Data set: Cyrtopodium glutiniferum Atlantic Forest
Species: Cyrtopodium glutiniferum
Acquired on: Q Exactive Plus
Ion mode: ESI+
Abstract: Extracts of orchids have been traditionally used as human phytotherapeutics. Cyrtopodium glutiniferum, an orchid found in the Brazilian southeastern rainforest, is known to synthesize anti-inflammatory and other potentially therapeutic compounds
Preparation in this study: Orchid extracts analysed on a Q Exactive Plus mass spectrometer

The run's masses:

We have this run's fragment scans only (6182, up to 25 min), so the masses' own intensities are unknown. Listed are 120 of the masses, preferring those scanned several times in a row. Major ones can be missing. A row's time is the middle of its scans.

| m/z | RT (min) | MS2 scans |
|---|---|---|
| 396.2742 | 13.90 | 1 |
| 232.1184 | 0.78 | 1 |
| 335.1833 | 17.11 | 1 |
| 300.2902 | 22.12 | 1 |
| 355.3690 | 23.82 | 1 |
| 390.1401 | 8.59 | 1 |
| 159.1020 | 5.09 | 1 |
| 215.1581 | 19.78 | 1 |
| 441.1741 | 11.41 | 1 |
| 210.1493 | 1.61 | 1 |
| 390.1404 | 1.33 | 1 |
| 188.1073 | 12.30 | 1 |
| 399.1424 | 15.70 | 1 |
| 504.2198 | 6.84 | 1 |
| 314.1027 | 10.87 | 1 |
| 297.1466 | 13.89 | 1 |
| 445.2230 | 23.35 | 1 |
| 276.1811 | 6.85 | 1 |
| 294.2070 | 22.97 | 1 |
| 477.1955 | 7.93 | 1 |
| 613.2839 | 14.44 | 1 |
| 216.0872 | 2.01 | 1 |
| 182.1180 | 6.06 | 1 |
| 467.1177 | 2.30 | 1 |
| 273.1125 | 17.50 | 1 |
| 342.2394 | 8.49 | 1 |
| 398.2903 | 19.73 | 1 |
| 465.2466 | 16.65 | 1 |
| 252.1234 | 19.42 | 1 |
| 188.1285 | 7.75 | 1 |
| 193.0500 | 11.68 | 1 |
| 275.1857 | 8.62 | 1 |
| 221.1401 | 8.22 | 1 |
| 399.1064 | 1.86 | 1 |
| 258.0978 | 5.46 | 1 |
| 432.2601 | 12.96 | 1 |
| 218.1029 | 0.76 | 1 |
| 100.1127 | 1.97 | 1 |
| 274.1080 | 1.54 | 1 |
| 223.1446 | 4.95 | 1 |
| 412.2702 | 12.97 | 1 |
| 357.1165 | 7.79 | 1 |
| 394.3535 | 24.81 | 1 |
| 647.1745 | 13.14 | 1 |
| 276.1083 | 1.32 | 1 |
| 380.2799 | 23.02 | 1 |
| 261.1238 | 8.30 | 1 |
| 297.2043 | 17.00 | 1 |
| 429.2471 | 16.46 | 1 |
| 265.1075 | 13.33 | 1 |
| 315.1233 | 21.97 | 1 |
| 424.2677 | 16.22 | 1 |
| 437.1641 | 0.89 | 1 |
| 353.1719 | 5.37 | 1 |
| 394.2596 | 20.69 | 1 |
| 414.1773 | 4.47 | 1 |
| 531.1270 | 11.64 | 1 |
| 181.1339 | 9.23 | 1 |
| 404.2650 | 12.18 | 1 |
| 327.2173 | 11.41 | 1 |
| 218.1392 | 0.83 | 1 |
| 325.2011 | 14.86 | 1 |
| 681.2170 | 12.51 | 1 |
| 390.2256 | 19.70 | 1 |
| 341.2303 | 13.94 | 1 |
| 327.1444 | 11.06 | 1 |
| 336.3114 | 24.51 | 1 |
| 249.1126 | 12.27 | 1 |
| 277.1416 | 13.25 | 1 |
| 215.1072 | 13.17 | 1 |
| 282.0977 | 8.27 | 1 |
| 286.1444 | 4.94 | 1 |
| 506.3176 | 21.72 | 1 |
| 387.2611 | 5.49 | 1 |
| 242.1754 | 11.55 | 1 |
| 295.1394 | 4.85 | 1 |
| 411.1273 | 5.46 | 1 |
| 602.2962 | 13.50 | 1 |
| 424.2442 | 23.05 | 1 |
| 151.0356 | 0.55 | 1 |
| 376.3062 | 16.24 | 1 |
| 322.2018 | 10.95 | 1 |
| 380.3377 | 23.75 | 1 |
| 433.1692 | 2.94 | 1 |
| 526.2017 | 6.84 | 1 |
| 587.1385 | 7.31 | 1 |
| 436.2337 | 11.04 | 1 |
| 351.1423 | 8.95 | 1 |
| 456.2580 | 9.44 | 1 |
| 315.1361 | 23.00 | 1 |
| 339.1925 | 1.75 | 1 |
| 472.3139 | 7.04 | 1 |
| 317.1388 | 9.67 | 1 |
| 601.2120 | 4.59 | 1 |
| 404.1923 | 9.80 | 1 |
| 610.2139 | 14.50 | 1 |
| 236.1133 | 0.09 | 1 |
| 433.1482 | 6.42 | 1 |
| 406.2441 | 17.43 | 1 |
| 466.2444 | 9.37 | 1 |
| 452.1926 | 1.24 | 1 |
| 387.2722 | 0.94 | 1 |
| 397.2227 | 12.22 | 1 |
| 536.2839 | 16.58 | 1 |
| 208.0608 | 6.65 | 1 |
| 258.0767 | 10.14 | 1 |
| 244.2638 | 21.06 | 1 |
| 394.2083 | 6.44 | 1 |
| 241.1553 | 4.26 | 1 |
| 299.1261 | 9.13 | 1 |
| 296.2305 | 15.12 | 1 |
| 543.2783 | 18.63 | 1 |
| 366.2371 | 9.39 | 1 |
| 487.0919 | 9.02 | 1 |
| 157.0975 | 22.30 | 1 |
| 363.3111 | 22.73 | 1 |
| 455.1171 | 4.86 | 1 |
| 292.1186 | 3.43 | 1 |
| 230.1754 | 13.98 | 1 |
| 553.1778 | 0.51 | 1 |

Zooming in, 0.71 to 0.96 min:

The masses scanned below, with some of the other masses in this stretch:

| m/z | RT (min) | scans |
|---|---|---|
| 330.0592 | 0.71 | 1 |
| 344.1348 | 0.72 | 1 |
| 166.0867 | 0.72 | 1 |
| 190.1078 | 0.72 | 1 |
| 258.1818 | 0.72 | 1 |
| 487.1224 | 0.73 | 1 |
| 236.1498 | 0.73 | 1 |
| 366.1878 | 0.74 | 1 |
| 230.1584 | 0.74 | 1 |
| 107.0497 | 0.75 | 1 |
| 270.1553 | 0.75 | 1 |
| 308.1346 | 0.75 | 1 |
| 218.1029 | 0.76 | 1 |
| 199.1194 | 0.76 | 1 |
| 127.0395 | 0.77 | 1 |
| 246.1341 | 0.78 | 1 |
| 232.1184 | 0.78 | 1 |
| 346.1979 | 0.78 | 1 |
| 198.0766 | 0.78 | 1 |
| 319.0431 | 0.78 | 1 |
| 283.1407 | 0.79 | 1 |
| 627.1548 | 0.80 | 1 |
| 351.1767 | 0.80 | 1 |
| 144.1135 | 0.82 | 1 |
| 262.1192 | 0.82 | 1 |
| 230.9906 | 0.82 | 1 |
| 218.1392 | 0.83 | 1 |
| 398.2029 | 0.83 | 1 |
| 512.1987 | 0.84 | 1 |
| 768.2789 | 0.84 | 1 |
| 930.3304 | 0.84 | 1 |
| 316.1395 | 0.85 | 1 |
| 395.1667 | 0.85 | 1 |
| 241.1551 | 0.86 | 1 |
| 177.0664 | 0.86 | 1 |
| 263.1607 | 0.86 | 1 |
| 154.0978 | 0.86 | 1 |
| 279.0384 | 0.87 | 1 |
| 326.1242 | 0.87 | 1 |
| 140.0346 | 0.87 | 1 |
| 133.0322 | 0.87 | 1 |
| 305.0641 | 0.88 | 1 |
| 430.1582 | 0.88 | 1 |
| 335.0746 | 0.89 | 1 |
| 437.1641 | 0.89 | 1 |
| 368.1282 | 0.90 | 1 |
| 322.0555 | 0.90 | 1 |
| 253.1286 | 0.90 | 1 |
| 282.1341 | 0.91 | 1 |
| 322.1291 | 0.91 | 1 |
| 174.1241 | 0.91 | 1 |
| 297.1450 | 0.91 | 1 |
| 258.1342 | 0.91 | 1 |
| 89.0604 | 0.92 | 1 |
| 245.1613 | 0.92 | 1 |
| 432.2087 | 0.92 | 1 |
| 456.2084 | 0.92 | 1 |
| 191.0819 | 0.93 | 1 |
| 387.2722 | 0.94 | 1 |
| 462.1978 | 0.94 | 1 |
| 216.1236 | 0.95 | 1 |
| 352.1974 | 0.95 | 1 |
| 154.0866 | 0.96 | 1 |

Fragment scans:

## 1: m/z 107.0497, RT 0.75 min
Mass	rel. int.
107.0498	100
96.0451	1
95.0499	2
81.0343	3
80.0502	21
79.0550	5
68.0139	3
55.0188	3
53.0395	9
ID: Composition C7H7O+; not identified further.

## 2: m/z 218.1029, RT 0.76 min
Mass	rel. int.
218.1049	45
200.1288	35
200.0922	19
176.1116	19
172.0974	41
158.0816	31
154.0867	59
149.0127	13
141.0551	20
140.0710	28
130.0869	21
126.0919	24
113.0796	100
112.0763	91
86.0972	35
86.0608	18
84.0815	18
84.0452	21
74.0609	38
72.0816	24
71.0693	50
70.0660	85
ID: C9H16NO5+; most likely C9H15NO5 as [M+H]+. No structure assigned. Confidence 0.98.
Fragment ions:
70.0660 = C4H8N+ (loss of C5H8O5)
72.0816 = C4H10N+ (loss of C5H6O5)
74.0609 = C3H8NO+ (loss of C6H8O4)
84.0452 = C4H6NO+ (loss of C5H10O4)
84.0815 = C5H10N+ (loss of C4H6O5)
86.0608 = C4H8NO+ (loss of C5H8O4)
86.0972 = C5H12N+ (loss of C4H4O5)
112.0763 = C6H10NO+ (loss of C3H6O4)
126.0919 = C7H12NO+ (loss of C2H4O4)
130.0869 = C6H12NO2+ (loss of C3H4O3)
140.0710 = C7H10NO2+ (loss of C2H6O3)
141.0551 = C7H9O3+ (loss of C2H7NO2)
154.0867 = C8H12NO2+ (loss of CH2O2 + H2O)
158.0816 = C7H12NO3+ (loss of C2H4O2)
172.0974 = C8H14NO3+ (loss of CH2O2)
200.0922 = C9H14NO4+ (loss of H2O)
218.1049 = C9H16NO5+ precursor

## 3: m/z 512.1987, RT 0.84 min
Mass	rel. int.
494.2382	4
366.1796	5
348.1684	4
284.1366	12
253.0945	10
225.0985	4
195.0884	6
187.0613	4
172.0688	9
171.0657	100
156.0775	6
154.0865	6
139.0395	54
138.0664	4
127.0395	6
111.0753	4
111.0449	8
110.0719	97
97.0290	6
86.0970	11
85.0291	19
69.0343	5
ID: Tentatively COc1cc(OC2OC(CO)C(O)C(O)C2O)cc(OC)c1OC1OC(CO)C(O)C(O)C1O or a related isomer (C20H30O14, [M+NH4]+). Confidence 0.51.
Fragment ions:
69.0343 = C4H5O+
85.0291 = C4H5O2+
97.0290 = C5H5O2+
111.0449 = C6H7O2+
127.0395 = C6H7O3+
139.0395 = C7H7O3+
154.0865 = C8H12NO2+
171.0657 = C8H11O4+
187.0613 = C8H11O5+
195.0884 = C7H15O6+
225.0985 = C8H17O7+

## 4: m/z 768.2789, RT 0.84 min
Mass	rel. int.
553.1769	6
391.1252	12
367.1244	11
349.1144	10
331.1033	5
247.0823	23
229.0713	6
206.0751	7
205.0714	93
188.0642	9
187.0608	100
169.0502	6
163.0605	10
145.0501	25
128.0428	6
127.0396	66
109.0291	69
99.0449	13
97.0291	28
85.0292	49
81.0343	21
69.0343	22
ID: Tentatively CC(=O)OCC1OC(O)C(O)C(OC2OC(CO)C(O)C(OC3OC(CO)C(O)C(OC(C)=O)C3OC3OC(CO)C(O)C(O)C3O)C2O)C1O or a related isomer (C28H46O23, [M+NH4]+). Confidence 0.51.
Fragment ions:
69.0343 = C4H5O+
81.0343 = C5H5O+
85.0292 = C4H5O2+
97.0291 = C5H5O2+
99.0449 = C5H7O2+
109.0291 = C6H5O2+
127.0396 = C6H7O3+
145.0501 = C6H9O4+
163.0605 = C6H11O5+
169.0502 = C8H9O4+
187.0608 = C8H11O5+
205.0714 = C8H13O6+
229.0713 = C10H13O6+
247.0823 = C10H15O7+
331.1033 = C14H19O9+
349.1144 = C14H21O10+
367.1244 = C14H23O11+
391.1252 = C16H23O11+

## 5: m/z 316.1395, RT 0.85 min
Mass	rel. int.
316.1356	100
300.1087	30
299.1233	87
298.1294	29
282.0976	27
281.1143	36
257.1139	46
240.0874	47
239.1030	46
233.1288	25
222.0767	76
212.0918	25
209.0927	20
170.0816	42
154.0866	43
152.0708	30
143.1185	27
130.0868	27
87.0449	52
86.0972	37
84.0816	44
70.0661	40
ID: Mass differences fit H2O to 298.1294, C6H10O4 to 170.0816, C6H10O5 to 154.0866. Fragments with one fitting formula: 170.0816 C8H12NO3+, 154.0866 C8H12NO2+, 143.1185 C7H15N2O+, 130.0868 C6H12NO2+, 87.0449 C4H7O2+, 86.0972 C5H12N+, 84.0816 C5H10N+. Often a marker: 86.0972 (leucine or isoleucine immonium), 84.0816 (lysine or pipecolate immonium); isomers are possible. Formula: undetermined. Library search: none.

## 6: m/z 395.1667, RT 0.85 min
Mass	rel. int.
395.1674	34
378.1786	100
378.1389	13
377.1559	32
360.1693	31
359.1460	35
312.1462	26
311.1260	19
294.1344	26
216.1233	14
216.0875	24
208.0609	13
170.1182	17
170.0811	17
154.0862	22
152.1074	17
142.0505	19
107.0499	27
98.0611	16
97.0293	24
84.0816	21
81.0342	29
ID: C15H27N2O10+; most likely C15H26N2O10 as [M+H]+. No structure assigned. Confidence 0.83.
Fragment ions:
81.0342 = C5H5O+
84.0816 = C5H10N+
97.0293 = C5H5O2+
98.0611 = C5H8NO+
107.0499 = C7H7O+
142.0505 = C6H8NO3+
152.1074 = C9H14NO+
154.0862 = C8H12NO2+
170.1182 = C9H16NO2+
208.0609 = C10H10NO4+
216.0875 = C9H14NO5+ (loss of C6H13NO5)
216.1233 = C10H18NO4+ (loss of C5H9NO6)
311.1260 = C14H19N2O6+
359.1460 = C15H23N2O8+ (loss of 2 H2O)
395.1674 = C15H27N2O10+ precursor

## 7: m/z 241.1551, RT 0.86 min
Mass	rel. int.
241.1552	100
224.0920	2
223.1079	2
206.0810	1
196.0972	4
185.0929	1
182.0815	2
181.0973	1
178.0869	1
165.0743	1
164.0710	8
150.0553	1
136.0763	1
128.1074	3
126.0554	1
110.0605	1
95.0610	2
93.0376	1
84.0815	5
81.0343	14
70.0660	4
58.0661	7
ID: Ion formula probably C12H21N2O3+. Confidence 0.78.
Fragment ions:
58.0661 = C3H8N+ (loss of C9H13NO3)
70.0660 = C4H8N+ (loss of C8H13NO3)
81.0343 = C5H5O+ (loss of C7H16N2O2)
84.0815 = C5H10N+ (loss of C7H11NO3)
95.0610 = C5H7N2+ (loss of C7H14O3)
110.0605 = C6H8NO+ (loss of C6H13NO2)
126.0554 = C6H8NO2+ (loss of C6H13NO)
128.1074 = C7H14NO+ (loss of C5H7NO2)
136.0763 = C8H10NO+ (loss of C4H11NO2)
164.0710 = C9H10NO2+
178.0869 = C10H12NO2+
181.0973 = C9H13N2O2+ (loss of C3H8O)
182.0815 = C9H12NO3+ (loss of C3H9N)
185.0929 = C8H13N2O3+ (loss of C4H8)
196.0972 = C10H14NO3+ (loss of C2H7N)
241.1552 = C12H21N2O3+ precursor

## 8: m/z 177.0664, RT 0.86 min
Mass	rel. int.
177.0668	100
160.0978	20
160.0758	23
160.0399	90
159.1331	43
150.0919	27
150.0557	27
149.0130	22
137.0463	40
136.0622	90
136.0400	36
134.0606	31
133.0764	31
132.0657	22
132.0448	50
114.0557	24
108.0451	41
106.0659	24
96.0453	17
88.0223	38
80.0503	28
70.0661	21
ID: Composition C9H9N2O2+; not identified further.

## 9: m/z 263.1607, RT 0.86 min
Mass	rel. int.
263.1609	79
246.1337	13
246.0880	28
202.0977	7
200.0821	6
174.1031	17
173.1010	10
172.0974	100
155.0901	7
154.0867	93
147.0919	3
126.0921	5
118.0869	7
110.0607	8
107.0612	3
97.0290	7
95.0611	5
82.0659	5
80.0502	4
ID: C11H23N2O5+; most likely C11H22N2O5 as [M+H]+. No structure assigned. Confidence 0.84.
Fragment ions:
82.0659 = C5H8N+ (loss of C6H15NO5)
95.0611 = C5H7N2+
97.0290 = C5H5O2+
110.0607 = C6H8NO+
118.0869 = C5H12NO2+ (loss of C6H11NO3)
126.0921 = C7H12NO+ (loss of C4H11NO4)
154.0867 = C8H12NO2+
172.0974 = C8H14NO3+ (loss of C3H9NO2)
263.1609 = C11H23N2O5+ precursor

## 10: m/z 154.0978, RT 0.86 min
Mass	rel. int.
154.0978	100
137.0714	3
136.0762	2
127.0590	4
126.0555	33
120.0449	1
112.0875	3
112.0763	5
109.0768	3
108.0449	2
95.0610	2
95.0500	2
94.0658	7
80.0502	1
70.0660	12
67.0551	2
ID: Composition C7H12N3O+; not identified further.

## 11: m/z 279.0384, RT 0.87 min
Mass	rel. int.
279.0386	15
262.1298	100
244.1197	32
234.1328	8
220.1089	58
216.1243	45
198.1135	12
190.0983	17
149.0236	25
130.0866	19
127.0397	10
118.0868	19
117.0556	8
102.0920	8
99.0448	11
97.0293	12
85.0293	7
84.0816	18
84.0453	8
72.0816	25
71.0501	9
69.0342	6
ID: Fragments with one fitting formula: 149.0236 C8H5O3+, 130.0866 C6H12NO2+, 127.0397 C6H7O3+, 117.0556 C5H9O3+, 99.0448 C5H7O2+, 97.0293 C5H5O2+, 85.0293 C4H5O2+, 84.0816 C5H10N+, 84.0453 C4H6NO+, 72.0816 C4H10N+, 69.0342 C4H5O+. Often a marker: 149.0236 (phthalate), 84.0816 (lysine or pipecolate immonium); isomers are possible. Formula: undetermined. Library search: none.

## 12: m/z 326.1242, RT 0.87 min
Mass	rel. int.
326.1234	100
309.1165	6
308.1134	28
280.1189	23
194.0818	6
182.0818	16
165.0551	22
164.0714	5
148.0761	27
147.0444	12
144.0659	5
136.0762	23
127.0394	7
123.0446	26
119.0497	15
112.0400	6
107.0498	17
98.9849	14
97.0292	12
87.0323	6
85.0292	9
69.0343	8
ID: Composition C15H20NO7+; not identified further. Confidence 1.00.
Fragment ions:
69.0343 = C4H5O+
85.0292 = C4H5O2+
97.0292 = C5H5O2+
107.0498 = C7H7O+
112.0400 = C5H6NO2+
119.0497 = C8H7O+
123.0446 = C7H7O2+
127.0394 = C6H7O3+ (loss of C9H13NO4)
136.0762 = C8H10NO+ (loss of C7H10O6)
144.0659 = C6H10NO3+ (loss of C9H10O4)
147.0444 = C9H7O2+ (loss of C6H13NO5)
148.0761 = C9H10NO+ (loss of C6H10O6)
164.0714 = C9H10NO2+ (loss of C6H10O5)
165.0551 = C9H9O3+ (loss of C6H11NO4)
182.0818 = C9H12NO3+ (loss of C6H8O4)
194.0818 = C10H12NO3+ (loss of C5H8O4)
280.1189 = C14H18NO5+ (loss of CH2O2)
326.1234 = C15H20NO7+ precursor

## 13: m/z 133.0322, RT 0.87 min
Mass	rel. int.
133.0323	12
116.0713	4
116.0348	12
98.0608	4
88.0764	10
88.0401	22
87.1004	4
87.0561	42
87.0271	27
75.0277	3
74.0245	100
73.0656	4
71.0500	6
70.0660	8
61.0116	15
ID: Ion formula probably C5H9O2S+. This ion alone may not settle the call. Some main peaks are unassigned, so the spectrum may be mixed.

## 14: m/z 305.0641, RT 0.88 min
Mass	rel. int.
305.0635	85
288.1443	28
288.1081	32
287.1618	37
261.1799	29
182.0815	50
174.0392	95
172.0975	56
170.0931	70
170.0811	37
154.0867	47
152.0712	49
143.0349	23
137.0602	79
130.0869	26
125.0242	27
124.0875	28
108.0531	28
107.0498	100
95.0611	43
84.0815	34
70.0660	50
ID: Fragments with one fitting formula: 172.0975 C8H14NO3+, 170.0931 C7H12N3O2+, 154.0867 C8H12NO2+, 152.0712 C8H10NO2+, 143.0349 C6H7O4+, 130.0869 C6H12NO2+, 125.0242 C6H5O3+, 124.0875 C6H10N3+, 107.0498 C7H7O+, 95.0611 C5H7N2+, 84.0815 C5H10N+, 70.0660 C4H8N+. Often a marker: 84.0815 (lysine or pipecolate immonium), 70.0660 (proline immonium); isomers are possible. Formula: undetermined. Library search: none.

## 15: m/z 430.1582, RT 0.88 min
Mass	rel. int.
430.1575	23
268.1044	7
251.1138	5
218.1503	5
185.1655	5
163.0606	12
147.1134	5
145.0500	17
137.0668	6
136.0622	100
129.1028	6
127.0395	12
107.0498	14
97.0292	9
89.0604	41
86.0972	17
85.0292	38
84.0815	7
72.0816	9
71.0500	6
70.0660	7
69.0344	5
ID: Ion formula probably C16H24N5O9+. Confidence 0.65.
Fragment ions:
69.0344 = C4H5O+
70.0660 = C4H8N+
71.0500 = C4H7O+
72.0816 = C4H10N+
84.0815 = C5H10N+
85.0292 = C4H5O2+
86.0972 = C5H12N+
89.0604 = C4H9O2+
97.0292 = C5H5O2+
107.0498 = C7H7O+
127.0395 = C6H7O3+
129.1028 = C6H13N2O+
136.0622 = C5H6N5+
145.0500 = C6H9O4+
147.1134 = C6H15N2O2+
163.0606 = C6H11O5+
185.1655 = C10H21N2O+
218.1503 = C9H20N3O3+
251.1138 = C10H19O7+ (loss of C6H5N5O2)
268.1044 = C9H18NO8+ (loss of C7H6N4O)
430.1575 = C16H24N5O9+ precursor
Chance of each structure for C16H23N5O9 [M+H]+:
Nc1ncnc2c1ncn2C1OC(CO)C(OC2OC(CO)C(O)C(O)C2O)C1O: 8%
Nc1ncnc2c1ncn2C1OC(COC2OC(CO)C(O)C(O)C2O)C(O)C1O (in silico): 3%
not listed: 89%

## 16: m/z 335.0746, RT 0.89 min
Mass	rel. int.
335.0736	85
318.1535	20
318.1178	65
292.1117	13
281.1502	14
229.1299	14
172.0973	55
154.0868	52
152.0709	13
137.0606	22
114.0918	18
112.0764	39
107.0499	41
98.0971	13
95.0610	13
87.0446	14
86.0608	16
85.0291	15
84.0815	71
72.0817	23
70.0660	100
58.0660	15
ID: Fragments with one fitting formula: 154.0868 C8H12NO2+, 152.0709 C8H10NO2+, 137.0606 C8H9O2+, 114.0918 C6H12NO+, 112.0764 C6H10NO+, 107.0499 C7H7O+, 98.0971 C6H12N+, 95.0610 C5H7N2+, 87.0446 C4H7O2+, 86.0608 C4H8NO+, 85.0291 C4H5O2+, 84.0815 C5H10N+, 70.0660 C4H8N+. Often a marker: 84.0815 (lysine or pipecolate immonium), 70.0660 (proline immonium); isomers are possible. Formula: undetermined. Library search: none.

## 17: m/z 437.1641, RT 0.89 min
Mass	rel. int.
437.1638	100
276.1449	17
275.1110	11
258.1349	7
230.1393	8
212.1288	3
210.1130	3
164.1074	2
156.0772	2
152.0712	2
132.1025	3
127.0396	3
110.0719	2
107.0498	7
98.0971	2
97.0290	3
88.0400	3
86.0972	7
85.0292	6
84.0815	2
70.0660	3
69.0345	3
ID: Mass differences fit C6H10O5 to 275.1110. Fragments with one fitting formula: 164.1074 C10H14NO+, 156.0772 C6H10N3O2+, 152.0712 C8H10NO2+, 132.1025 C6H14NO2+, 127.0396 C6H7O3+, 110.0719 C5H8N3+, 107.0498 C7H7O+, 98.0971 C6H12N+, 97.0290 C5H5O2+, 88.0400 C3H6NO2+, 86.0972 C5H12N+, 85.0292 C4H5O2+, 84.0815 C5H10N+, 70.0660 C4H8N+. Often a marker: 86.0972 (leucine or isoleucine immonium), 70.0660 (proline immonium); isomers are possible. Formula: undetermined. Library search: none.

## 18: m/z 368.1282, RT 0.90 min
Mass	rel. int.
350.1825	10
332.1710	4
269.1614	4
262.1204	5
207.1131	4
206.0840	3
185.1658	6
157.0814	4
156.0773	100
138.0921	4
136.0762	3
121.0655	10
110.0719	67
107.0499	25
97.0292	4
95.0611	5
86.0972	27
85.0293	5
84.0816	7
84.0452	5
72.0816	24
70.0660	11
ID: Formula candidates: C16H22N3O5S+, score 0.74. The first would be C16H21N3O5S as [M+H]+. Under C16H22N3O5S+: fragment formulas: 262.1204 C13H16N3O3+, 207.1131 C11H15N2O2+, 156.0773 C6H10N3O2+, 121.0655 C8H9O+, 110.0719 C5H8N3+, 107.0499 C7H7O+, 97.0292 C5H5O2+, 95.0611 C5H7N2+, 86.0972 C5H12N+, 85.0293 C4H5O2+, 84.0816 C5H10N+, 84.0452 C4H6NO+, 72.0816 C4H10N+, 70.0660 C4H8N+. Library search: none.

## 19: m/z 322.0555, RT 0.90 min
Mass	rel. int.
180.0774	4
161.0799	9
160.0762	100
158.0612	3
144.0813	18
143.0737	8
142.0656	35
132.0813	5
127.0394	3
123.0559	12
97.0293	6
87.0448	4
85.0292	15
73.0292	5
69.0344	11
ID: Fragments with one fitting formula: 160.0762 C10H10NO+, 142.0656 C10H8N+, 132.0813 C9H10N+, 97.0293 C5H5O2+, 85.0292 C4H5O2+, 69.0344 C4H5O+. Formula candidates: C14H12NO8+, score 0.23. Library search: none.

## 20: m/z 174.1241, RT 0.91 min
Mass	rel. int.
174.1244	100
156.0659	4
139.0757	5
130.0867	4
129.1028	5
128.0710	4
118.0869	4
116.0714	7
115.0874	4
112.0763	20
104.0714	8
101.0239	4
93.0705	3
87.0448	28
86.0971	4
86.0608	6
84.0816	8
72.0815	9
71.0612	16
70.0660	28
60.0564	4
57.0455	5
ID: C7H16N3O2+; most likely C7H15N3O2 as [M+H]+. No structure assigned. Confidence 0.85.
Fragment ions:
57.0455 = C2H5N2+ (loss of C5H11NO2)
70.0660 = C4H8N+ (loss of C3H8N2O2)
71.0612 = C3H7N2+ (loss of C4H9NO2)
72.0815 = C4H10N+ (loss of C3H6N2O2)
84.0816 = C5H10N+ (loss of C2H6N2O2)
86.0608 = C4H8NO+ (loss of C3H8N2O)
86.0971 = C5H12N+ (loss of C2H4N2O2)
87.0448 = C4H7O2+ (loss of C3H9N3)
104.0714 = C4H10NO2+ (loss of C3H6N2)
112.0763 = C6H10NO+ (loss of CH6N2O)
115.0874 = C5H11N2O+ (loss of C2H5NO)
116.0714 = C5H10NO2+ (loss of C2H6N2)
118.0869 = C5H12NO2+ (loss of C2H4N2)
128.0710 = C6H10NO2+ (loss of CH6N2)
129.1028 = C6H13N2O+ (loss of CH3NO)
130.0867 = C6H12NO2+ (loss of CH4N2)
174.1244 = C7H16N3O2+ precursor

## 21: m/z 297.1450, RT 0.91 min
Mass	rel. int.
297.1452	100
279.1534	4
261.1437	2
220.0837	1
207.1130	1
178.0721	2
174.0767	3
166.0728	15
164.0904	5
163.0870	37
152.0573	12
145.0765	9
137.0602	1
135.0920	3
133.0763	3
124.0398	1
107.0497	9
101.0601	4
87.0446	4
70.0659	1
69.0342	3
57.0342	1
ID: Ion formula probably C14H21N2O5+. This ion alone may not settle the call. Confidence 0.66.
Fragment ions:
69.0342 = C4H5O+
87.0446 = C4H7O2+
101.0601 = C5H9O2+ (loss of C9H12N2O3)
107.0497 = C7H7O+ (loss of C7H14N2O4)
133.0763 = C8H9N2+ (loss of C6H12O5)
135.0920 = C8H11N2+ (loss of C6H10O5)
145.0765 = C9H9N2+ (loss of C5H12O5)
163.0870 = C9H11N2O+ (loss of C5H10O4)
166.0728 = C5H12NO5+ (loss of C9H9N)
174.0767 = C7H12NO4+ (loss of C7H9NO)
178.0721 = C6H12NO5+ (loss of C8H9N)
297.1452 = C14H21N2O5+ precursor

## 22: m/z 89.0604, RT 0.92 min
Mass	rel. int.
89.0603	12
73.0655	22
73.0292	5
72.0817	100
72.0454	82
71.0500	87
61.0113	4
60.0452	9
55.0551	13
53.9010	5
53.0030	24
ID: Mass differences fit H2O to 71.0500. Fragments with one fitting formula: 73.0655 C4H9O+, 73.0292 C3H5O2+, 71.0500 C4H7O+, 60.0452 C2H6NO+, 55.0551 C4H7+. Formula: undetermined. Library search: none.

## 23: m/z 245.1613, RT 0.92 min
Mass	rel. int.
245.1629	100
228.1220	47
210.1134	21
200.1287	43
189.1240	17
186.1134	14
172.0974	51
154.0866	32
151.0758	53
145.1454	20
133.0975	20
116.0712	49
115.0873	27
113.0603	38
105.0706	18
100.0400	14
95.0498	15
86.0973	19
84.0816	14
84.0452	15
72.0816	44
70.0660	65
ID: C10H21N4O3+; most likely C10H20N4O3 as [M+H]+. No structure assigned. A better scan would help confirm this. Confidence 0.83.
Fragment ions:
70.0660 = C4H8N+ (loss of C6H13N3O3)
72.0816 = C4H10N+ (loss of C6H11N3O3)
84.0452 = C4H6NO+ (loss of C6H15N3O2)
84.0816 = C5H10N+ (loss of C5H11N3O3)
86.0973 = C5H12N+ (loss of C5H9N3O3)
95.0498 = C6H7O+ (loss of C4H14N4O2)
100.0400 = C4H6NO2+ (loss of C6H15N3O)
105.0706 = C8H9+
113.0603 = C6H9O2+ (loss of C4H12N4O)
115.0873 = C5H11N2O+ (loss of C5H10N2O2)
116.0712 = C5H10NO2+ (loss of C5H11N3O)
133.0975 = C5H13N2O2+ (loss of C5H8N2O)
145.1454 = C6H17N4+ (loss of C4H4O3)
154.0866 = C8H12NO2+ (loss of C2H9N3O)
172.0974 = C8H14NO3+ (loss of C2H7N3)
186.1134 = C9H16NO3+ (loss of CH5N3)
189.1240 = C8H17N2O3+ (loss of C2H4N2)
245.1629 = C10H21N4O3+ precursor

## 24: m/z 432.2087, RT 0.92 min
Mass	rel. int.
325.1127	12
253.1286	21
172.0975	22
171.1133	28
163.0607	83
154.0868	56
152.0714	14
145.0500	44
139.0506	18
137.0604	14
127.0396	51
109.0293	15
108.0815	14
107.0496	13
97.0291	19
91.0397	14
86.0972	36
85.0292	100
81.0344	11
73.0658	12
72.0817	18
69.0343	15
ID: Composition C16H34NO12+; not identified further. Confidence 0.99.
Fragment ions:
69.0343 = C4H5O+
73.0658 = C4H9O+
81.0344 = C5H5O+
85.0292 = C4H5O2+
91.0397 = C3H7O3+
97.0291 = C5H5O2+
107.0496 = C7H7O+
109.0293 = C6H5O2+
127.0396 = C6H7O3+
137.0604 = C8H9O2+
145.0500 = C6H9O4+
152.0714 = C8H10NO2+
154.0868 = C8H12NO2+
163.0607 = C6H11O5+
172.0975 = C8H14NO3+
253.1286 = C10H21O7+ (loss of C6H13NO5)

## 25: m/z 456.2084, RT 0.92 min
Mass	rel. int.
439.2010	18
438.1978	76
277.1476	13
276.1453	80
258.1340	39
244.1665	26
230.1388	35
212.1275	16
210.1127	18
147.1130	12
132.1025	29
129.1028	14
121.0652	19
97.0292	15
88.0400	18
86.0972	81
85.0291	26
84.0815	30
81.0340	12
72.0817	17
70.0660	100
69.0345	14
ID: C18H34NO12+; most likely C18H33NO12 as [M+H]+. No structure assigned. Confidence 0.98.
Fragment ions:
69.0345 = C4H5O+
70.0660 = C4H8N+
72.0817 = C4H10N+
81.0340 = C5H5O+
84.0815 = C5H10N+
85.0291 = C4H5O2+
86.0972 = C5H12N+
88.0400 = C3H6NO2+
97.0292 = C5H5O2+
121.0652 = C8H9O+
132.1025 = C6H14NO2+
210.1127 = C11H16NO3+
258.1340 = C12H20NO5+ (loss of C6H14O7)
276.1453 = C12H22NO6+ (loss of C6H12O6)

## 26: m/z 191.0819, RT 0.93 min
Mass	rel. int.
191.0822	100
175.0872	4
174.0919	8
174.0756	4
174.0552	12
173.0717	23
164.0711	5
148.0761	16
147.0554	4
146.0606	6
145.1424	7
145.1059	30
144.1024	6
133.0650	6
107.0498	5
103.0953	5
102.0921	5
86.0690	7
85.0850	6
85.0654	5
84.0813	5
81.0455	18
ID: Ion formula probably C10H11N2O2+. Confidence 0.85.
Fragment ions:
81.0455 = C4H5N2+ (loss of C6H6O2)
107.0498 = C7H7O+ (loss of C3H4N2O)
133.0650 = C9H9O+ (loss of CH2N2O)
146.0606 = C9H8NO+ (loss of CH3NO)
147.0554 = C8H7N2O+ (loss of C2H4O)
148.0761 = C9H10NO+ (loss of HNCO)
164.0711 = C9H10NO2+ (loss of HCN)
173.0717 = C10H9N2O+ (loss of H2O)
174.0552 = C10H8NO2+ (loss of NH3)
191.0822 = C10H11N2O2+ precursor

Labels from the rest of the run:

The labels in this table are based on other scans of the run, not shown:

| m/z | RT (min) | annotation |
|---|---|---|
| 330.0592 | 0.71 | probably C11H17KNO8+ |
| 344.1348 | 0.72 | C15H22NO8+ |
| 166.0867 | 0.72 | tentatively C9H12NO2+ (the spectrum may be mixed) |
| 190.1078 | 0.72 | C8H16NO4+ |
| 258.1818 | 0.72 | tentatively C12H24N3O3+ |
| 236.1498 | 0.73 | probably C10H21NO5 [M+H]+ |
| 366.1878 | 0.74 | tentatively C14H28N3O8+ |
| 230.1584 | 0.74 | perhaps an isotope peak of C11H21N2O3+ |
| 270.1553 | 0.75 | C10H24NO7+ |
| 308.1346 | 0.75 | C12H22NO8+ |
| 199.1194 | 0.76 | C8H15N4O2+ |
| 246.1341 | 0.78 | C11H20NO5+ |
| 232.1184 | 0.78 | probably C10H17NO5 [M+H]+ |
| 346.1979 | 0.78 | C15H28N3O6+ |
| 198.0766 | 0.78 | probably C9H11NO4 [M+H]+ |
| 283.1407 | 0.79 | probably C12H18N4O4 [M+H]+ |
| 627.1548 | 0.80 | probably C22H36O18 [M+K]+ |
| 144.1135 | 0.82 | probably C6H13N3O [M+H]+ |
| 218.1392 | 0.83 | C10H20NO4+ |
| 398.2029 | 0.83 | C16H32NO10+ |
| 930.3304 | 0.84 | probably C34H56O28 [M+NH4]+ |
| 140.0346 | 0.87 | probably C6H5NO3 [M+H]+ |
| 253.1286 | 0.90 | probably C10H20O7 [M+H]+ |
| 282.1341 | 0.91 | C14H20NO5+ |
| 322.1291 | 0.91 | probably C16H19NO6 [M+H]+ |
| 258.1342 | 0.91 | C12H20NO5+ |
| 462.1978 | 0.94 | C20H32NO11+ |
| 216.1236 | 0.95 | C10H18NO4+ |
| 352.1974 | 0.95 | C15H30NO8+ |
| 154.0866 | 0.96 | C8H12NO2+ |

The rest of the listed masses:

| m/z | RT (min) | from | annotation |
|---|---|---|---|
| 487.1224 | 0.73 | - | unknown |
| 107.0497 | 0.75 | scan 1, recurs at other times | probably C7H7O+ (perhaps background, or a peak's tail) |
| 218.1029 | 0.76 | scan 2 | probably C9H15NO5 [M+H]+ |
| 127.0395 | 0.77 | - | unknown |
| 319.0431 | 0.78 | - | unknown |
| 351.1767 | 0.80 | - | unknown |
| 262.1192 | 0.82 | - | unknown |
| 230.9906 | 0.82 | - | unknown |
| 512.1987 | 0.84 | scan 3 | tentatively COc1cc(OC2OC(CO)C(O)C(O)C2O)cc(OC)c1OC1OC(CO)C(O)C(O)C1O or an isomer, C20H30O14 [M+NH4]+ |
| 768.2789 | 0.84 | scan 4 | tentatively CC(=O)OCC1OC(O)C(O)C(OC2OC(CO)C(O)C(OC3OC(CO)C(O)C(OC(C)=O)C3OC3OC(CO)C(O)C(O)C3O)C2O)C1O or an isomer, C28H46O23 [M+NH4]+ |
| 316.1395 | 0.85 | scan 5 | unknown |
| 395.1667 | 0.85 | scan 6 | probably C15H26N2O10 [M+H]+ |
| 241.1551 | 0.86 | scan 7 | tentatively C12H21N2O3+ |
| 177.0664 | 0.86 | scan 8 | probably C9H9N2O2+ |
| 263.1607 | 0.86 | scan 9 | probably C11H22N2O5 [M+H]+ |
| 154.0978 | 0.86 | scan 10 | probably C7H12N3O+ |
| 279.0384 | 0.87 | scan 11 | unknown |
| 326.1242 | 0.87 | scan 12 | C15H20NO7+ |
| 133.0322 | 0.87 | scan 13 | tentatively C5H9O2S+ (the spectrum may be mixed) |
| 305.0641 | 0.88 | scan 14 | unknown |
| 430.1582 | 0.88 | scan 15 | tentatively C16H24N5O9+ |
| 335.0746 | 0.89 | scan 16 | unknown |
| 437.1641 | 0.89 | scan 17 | unknown |
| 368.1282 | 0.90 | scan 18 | unknown |
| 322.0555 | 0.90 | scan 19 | unknown |
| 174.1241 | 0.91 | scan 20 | probably C7H15N3O2 [M+H]+ |
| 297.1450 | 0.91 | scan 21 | tentatively C14H21N2O5+ |
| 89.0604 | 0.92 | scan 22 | unknown |
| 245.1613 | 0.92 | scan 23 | probably C10H20N4O3 [M+H]+ |
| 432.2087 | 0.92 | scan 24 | C16H34NO12+ |
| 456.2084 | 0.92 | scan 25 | probably C18H33NO12 [M+H]+ |
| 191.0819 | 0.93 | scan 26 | tentatively C10H11N2O2+ |
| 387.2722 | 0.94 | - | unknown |